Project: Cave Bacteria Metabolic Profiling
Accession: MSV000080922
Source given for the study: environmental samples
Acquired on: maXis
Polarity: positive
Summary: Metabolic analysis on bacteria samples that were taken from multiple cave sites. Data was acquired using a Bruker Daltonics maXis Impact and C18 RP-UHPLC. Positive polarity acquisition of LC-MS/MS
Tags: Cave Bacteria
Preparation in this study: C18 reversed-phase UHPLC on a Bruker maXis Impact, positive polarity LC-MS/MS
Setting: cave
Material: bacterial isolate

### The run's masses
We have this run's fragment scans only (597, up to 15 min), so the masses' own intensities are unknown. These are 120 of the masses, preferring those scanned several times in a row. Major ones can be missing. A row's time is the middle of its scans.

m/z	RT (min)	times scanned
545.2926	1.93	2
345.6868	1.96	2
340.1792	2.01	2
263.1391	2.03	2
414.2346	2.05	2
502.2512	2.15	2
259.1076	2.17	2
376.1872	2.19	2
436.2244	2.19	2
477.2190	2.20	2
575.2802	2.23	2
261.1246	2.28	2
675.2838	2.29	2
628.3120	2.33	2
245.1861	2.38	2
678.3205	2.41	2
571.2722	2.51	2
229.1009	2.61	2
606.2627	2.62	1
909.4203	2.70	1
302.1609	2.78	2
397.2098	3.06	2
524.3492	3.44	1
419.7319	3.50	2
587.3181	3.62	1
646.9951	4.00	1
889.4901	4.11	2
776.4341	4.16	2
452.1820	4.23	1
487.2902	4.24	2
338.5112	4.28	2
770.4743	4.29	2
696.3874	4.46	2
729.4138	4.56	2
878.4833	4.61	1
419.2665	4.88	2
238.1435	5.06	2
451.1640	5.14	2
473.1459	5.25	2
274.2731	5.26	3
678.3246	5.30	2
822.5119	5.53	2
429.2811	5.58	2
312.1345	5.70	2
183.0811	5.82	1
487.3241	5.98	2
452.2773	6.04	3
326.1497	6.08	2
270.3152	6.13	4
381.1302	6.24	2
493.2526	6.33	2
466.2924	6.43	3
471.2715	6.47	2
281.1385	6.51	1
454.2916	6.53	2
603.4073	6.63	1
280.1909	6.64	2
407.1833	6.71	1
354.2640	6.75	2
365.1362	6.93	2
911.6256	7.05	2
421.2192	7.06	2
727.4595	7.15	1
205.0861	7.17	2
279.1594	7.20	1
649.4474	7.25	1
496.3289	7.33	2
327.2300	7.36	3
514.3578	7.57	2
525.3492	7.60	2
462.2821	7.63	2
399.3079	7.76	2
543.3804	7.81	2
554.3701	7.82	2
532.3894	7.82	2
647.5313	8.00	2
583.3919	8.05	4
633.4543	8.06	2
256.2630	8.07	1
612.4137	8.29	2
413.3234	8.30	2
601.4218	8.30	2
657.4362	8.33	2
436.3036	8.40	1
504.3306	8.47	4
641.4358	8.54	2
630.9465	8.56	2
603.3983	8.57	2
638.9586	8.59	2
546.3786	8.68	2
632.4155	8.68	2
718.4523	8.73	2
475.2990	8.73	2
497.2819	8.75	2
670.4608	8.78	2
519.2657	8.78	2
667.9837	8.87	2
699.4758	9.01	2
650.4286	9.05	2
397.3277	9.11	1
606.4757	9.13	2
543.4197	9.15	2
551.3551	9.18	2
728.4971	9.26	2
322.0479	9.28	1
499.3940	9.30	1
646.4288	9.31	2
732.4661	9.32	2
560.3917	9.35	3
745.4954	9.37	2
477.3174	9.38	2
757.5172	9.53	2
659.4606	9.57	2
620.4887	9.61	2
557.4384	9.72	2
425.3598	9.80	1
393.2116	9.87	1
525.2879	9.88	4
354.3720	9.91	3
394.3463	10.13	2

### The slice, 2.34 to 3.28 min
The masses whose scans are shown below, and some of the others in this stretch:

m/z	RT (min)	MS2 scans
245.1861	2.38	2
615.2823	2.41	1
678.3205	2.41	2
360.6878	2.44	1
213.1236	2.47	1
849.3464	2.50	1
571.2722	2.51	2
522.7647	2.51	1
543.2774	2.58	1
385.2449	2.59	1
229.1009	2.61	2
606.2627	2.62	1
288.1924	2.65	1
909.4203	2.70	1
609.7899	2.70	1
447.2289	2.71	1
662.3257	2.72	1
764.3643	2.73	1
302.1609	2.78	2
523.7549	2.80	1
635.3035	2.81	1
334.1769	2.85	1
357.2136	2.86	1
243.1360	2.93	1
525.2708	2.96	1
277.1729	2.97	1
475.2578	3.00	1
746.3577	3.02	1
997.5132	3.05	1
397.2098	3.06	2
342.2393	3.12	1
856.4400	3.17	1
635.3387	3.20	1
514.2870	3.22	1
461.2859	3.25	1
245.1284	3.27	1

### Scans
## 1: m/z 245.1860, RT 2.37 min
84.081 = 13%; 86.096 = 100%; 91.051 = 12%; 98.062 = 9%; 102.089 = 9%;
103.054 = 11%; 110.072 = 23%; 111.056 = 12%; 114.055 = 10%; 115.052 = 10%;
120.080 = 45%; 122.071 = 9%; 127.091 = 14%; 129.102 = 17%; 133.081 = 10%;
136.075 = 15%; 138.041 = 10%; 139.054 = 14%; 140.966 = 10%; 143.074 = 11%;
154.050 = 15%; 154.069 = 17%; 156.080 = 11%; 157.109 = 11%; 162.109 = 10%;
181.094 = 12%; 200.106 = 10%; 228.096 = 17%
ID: Likely formula C12H24N2O3 ([M+H]+, ion C12H25N2O3+). Likely class: Carboxylic acids and derivatives. This scan alone may not settle the call.

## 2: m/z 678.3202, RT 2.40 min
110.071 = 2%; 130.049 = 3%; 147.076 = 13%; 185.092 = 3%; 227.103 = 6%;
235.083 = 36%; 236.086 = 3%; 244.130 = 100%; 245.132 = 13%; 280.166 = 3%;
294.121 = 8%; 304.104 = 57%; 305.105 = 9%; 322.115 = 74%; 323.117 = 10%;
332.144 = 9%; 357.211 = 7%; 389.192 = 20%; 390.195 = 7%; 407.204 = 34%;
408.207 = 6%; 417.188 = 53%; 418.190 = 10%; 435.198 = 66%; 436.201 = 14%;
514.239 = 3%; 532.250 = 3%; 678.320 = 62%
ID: Tentative composition C29H44N9O10+.

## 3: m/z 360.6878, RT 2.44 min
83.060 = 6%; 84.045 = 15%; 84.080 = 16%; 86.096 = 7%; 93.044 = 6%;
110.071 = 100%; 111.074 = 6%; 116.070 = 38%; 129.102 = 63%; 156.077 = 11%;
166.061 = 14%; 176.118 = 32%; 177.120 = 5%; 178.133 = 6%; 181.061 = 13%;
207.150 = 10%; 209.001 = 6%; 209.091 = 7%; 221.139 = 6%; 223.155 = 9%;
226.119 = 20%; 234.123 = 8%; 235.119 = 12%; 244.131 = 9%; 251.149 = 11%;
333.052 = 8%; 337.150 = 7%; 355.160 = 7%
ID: Fragments with one fitting formula: 116.070 C5H10NO2+, 86.096 C5H12N+, 84.080 C5H10N+. No confident formula. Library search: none.

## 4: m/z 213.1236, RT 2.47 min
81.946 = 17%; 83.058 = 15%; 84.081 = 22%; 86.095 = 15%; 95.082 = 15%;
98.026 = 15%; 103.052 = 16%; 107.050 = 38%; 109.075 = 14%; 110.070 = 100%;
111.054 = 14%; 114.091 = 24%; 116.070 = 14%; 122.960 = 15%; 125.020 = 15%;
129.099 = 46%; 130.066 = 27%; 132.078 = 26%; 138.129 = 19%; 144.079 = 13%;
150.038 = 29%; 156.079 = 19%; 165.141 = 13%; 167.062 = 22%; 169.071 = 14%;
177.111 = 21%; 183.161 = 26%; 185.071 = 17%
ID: Losses from the precursor: C5H7NO3 to 84.081. Fragments with one fitting formula: 138.129 C9H16N+, 116.070 C5H10NO2+, 84.081 C5H10N+. No confident formula. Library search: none.

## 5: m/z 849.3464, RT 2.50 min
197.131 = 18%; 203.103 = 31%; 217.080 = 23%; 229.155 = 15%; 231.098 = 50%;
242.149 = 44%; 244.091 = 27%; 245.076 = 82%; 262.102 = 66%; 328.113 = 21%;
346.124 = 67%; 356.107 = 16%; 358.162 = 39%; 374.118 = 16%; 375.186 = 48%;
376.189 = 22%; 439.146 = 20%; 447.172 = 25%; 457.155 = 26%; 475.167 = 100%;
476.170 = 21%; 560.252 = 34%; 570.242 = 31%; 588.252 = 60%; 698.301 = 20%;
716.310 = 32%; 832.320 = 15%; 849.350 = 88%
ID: Losses from the precursor: NH3 to 832.320. Tentative composition C33H53N8O18+.

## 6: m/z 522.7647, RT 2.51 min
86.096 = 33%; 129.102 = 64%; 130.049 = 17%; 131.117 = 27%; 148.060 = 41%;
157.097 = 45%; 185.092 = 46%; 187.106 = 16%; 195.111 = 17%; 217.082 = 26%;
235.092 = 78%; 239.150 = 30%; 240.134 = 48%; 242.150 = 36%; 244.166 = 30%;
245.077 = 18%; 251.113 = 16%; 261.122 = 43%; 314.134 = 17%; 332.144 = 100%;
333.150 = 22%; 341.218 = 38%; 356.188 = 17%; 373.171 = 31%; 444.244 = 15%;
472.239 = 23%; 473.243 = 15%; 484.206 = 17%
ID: Fragments with one fitting formula: 86.096 C5H12N+. No confident formula. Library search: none.

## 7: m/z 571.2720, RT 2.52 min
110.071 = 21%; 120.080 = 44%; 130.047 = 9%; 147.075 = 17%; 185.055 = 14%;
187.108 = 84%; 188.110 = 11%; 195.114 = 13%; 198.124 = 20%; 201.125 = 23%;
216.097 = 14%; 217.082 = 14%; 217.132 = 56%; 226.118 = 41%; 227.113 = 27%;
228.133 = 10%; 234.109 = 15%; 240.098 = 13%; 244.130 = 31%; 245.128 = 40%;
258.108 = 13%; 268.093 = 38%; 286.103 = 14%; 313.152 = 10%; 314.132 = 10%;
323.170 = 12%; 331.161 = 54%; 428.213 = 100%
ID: Likely formula C24H38N6O10 ([M+H]+, ion C24H39N6O10+). This scan alone may not settle the call.

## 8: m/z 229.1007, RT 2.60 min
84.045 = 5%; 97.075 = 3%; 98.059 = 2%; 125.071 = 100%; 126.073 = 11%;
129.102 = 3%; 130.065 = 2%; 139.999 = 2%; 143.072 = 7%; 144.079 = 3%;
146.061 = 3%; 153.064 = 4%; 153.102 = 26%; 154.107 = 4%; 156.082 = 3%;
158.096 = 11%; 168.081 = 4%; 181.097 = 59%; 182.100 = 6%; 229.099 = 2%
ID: Losses from the precursor: CH4S to 181.097. Tentatively cyclo(methionylpropyl), CSCCC1NC(=O)C2CCCN2C1=O or a related isomer (C10H16N2O2S, [M+H]+).

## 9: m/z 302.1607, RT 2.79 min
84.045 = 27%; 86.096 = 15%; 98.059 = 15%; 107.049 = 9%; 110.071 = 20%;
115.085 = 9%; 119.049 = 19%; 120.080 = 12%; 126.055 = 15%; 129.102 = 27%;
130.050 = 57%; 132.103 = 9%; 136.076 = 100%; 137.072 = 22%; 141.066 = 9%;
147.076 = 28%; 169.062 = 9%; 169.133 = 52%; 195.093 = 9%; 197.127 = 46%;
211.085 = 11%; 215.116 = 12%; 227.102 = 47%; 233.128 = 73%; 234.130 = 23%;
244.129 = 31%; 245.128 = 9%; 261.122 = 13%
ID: Fragments with one fitting formula: 115.085 C5H11N2O+, 86.096 C5H12N+, 84.045 C4H6NO+. Ranked ion formulas (unconfirmed): C15H20N5O2+, score 0.15. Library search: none.

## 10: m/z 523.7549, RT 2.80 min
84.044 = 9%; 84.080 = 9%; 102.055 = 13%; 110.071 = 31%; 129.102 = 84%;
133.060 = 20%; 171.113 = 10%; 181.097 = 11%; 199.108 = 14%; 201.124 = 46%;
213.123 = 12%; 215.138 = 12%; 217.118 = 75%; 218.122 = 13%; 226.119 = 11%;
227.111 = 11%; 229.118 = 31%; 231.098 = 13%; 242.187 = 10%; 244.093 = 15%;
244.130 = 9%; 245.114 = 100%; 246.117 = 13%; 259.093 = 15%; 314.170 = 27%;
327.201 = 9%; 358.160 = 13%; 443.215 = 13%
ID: Fragments with one fitting formula: 102.055 C4H8NO2+, 84.080 C5H10N+. No confident formula. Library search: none.

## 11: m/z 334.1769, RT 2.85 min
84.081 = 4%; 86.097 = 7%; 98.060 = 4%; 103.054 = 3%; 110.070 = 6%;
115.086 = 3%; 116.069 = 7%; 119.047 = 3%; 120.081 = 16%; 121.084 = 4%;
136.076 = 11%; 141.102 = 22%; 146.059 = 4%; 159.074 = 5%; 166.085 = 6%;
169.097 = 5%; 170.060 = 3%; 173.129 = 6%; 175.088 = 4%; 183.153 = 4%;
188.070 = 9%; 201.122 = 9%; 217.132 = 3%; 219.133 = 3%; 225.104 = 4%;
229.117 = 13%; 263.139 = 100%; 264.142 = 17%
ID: Tentatively Ala-Pro-Phe, CC(N)C(=O)N1CCCC1C(=O)NC(Cc1ccccc1)C(=O)O or a related isomer (C17H23N3O4, [M+H]+).

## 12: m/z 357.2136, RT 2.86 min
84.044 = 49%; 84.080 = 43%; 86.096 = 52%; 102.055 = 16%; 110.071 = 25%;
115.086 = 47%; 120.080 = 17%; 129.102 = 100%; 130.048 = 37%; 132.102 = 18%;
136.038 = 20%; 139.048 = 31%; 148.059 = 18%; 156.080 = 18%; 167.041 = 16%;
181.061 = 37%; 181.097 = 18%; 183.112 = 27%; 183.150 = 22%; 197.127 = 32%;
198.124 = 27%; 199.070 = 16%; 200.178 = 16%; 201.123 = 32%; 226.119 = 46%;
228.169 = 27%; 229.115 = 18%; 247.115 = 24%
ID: Losses from the precursor: C5H7NO3 to 228.169. Likely formula C16H28N4O5 ([M+H]+, ion C16H29N4O5+). This scan alone may not settle the call.
Ranked candidates for C16H28N4O5 [M+H]+: 0.14 Pro-Gln-Ile, CCC(C)C(NC(=O)C(CCC(N)=O)NC(=O)C1CCCN1)C(=O)O; 0.86 something else

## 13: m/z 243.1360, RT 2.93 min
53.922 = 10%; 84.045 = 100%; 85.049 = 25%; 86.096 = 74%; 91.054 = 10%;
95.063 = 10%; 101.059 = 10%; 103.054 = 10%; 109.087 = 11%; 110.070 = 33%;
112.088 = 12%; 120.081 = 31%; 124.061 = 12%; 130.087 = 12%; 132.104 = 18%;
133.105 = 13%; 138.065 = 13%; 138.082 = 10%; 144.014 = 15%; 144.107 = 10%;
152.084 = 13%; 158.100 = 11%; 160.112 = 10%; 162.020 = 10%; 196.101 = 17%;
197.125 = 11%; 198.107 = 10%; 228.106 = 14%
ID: Likely formula C11H18N2O4 ([M+H]+, ion C11H19N2O4+). Likely class: Carboxylic acids and derivatives. This scan alone may not settle the call.
Ranked candidates for C11H18N2O4 [M+H]+: 0.15 Pyroglutamylleucine, CC(C)CC(NC(=O)C1CCC(=O)N1)C(=O)O; 0.03 2-[(5-oxopyrrolidine-2-carbonyl)amino]hexanoic acid, CCCCC(NC(=O)C1CCC(=O)N1)C(=O)O; 0.03 PyroglutamylIsoleucine, CCC(C)C(NC(=O)C1CCC(=O)N1)C(=O)O; 0.79 something else

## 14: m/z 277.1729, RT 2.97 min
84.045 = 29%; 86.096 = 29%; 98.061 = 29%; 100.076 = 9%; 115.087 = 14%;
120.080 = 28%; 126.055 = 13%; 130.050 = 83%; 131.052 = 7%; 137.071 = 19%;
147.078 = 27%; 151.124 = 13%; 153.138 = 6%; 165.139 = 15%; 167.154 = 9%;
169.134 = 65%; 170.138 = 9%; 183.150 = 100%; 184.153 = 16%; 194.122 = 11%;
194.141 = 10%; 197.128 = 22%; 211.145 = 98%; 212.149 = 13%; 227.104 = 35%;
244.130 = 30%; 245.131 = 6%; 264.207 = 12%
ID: Fragments with one fitting formula: 151.124 C9H15N2+, 115.087 C5H11N2O+, 86.096 C5H12N+. No confident formula. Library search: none.

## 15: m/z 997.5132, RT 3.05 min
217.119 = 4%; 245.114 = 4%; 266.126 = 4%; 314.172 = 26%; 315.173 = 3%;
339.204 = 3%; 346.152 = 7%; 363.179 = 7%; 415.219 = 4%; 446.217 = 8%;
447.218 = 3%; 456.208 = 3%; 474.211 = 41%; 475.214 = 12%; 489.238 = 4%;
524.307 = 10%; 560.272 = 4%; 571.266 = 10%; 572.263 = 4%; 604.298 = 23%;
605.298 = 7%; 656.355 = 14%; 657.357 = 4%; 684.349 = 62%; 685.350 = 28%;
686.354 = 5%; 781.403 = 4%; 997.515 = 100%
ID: Likely formula C46H68N12O13 ([M+H]+, ion C46H69N12O13+).
Ranked candidates for C46H68N12O13 [M+H]+: 0.08 CC(C)CC(NC(=O)C1CCCN1C(=O)C(CCC(N)=O)NC(=O)C(Cc1cnc[nH]1)NC(=O)C1CCCN1C(=O)C1CCC(=O)N1)C(=O)N1CCCC1C(=O)N1CCCC1C(=O)NC(C(=O)O)C(C)O (in silico); 0.03 CCC(C)C(NC(=O)C1CCCN1C(=O)C(CCC(N)=O)NC(=O)C(Cc1cnc[nH]1)NC(=O)C1CCCN1C(=O)C1CCC(=O)N1)C(=O)N1CCCC1C(=O)N1CCCC1C(=O)NC(C(=O)O)C(C)O (in silico); 0.89 something else

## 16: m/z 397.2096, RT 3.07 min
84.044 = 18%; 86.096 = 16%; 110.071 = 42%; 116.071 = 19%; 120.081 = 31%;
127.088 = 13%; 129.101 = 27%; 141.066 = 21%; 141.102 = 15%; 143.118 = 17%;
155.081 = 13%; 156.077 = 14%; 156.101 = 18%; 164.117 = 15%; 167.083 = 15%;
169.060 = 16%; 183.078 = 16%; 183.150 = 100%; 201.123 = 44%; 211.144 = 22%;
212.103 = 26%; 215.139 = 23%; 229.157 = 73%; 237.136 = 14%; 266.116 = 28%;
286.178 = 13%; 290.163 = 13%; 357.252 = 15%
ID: Likely formula C18H28N4O6 ([M+H]+, ion C18H29N4O6+).

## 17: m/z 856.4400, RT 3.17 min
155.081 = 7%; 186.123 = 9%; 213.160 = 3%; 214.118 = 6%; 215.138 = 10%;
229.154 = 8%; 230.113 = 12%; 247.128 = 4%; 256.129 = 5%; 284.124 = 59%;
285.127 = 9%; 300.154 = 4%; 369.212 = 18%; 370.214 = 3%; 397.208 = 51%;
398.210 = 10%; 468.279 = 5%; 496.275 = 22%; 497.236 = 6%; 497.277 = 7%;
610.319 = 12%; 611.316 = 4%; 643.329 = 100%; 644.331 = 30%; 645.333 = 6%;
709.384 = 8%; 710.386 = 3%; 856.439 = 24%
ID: Likely formula C37H61N9O14 ([M+H]+, ion C37H62N9O14+). Likely class: Carboxylic acids and derivatives.
Ranked candidates for C37H61N9O14 [M+H]+: 0.07 CCC(C)C(NC(=O)C(CCC(=O)O)NC(=O)CNC(=O)C1CCCN1C(=O)C(NC(=O)C(N)CC(N)=O)C(C)C)C(=O)NC(C(=O)NC(CCC(=O)O)C(=O)O)C(C)C (in silico); 0.04 CC(C)CC(NC(=O)C(CCC(=O)O)NC(=O)CNC(=O)C1CCCN1C(=O)C(NC(=O)C(N)CC(N)=O)C(C)C)C(=O)NC(C(=O)NC(CCC(=O)O)C(=O)O)C(C)C (in silico); 0.89 something else

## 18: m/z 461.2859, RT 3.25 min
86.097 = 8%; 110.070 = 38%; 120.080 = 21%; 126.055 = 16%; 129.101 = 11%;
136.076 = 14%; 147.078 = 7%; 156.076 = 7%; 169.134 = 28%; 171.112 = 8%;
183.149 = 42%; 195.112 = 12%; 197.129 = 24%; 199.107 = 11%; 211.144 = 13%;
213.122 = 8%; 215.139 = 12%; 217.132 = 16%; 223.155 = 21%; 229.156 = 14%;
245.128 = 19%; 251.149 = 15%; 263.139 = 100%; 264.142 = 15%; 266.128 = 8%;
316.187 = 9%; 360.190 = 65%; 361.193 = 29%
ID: Fragments with one fitting formula: 86.097 C5H12N+. Ranked ion formulas (unconfirmed): C22H41N2O8+, score 0.25. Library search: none.

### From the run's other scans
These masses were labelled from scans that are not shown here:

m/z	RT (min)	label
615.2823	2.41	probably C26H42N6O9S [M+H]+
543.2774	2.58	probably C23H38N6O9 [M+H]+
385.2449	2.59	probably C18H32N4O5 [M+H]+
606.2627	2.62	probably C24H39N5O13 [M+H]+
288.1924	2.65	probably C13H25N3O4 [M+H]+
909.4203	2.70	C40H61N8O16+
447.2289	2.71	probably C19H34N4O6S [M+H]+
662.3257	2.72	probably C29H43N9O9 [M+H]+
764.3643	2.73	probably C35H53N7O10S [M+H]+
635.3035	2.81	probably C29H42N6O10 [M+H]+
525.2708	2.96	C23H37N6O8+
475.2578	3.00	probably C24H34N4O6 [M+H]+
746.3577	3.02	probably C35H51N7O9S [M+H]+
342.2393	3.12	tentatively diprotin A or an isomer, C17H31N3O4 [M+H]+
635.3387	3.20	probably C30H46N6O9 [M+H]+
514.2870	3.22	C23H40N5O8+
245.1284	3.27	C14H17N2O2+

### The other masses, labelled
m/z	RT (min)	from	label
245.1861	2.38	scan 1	probably C12H24N2O3 [M+H]+
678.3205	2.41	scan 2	tentatively C29H44N9O10+
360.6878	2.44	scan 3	unlabelled
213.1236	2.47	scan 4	unlabelled
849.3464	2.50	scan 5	tentatively C33H53N8O18+
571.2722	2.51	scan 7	probably C24H38N6O10 [M+H]+
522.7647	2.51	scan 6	unlabelled
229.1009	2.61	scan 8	tentatively cyclo(methionylpropyl) or an isomer, C10H16N2O2S [M+H]+
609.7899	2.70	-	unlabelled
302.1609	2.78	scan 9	unlabelled
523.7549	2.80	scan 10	unlabelled
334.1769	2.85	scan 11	tentatively Ala-Pro-Phe or an isomer, C17H23N3O4 [M+H]+
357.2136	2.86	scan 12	probably C16H28N4O5 [M+H]+
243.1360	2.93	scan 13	probably C11H18N2O4 [M+H]+
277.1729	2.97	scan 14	unlabelled
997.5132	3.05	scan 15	probably C46H68N12O13 [M+H]+
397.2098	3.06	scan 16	probably C18H28N4O6 [M+H]+
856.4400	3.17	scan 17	probably C37H61N9O14 [M+H]+
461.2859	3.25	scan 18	unlabelled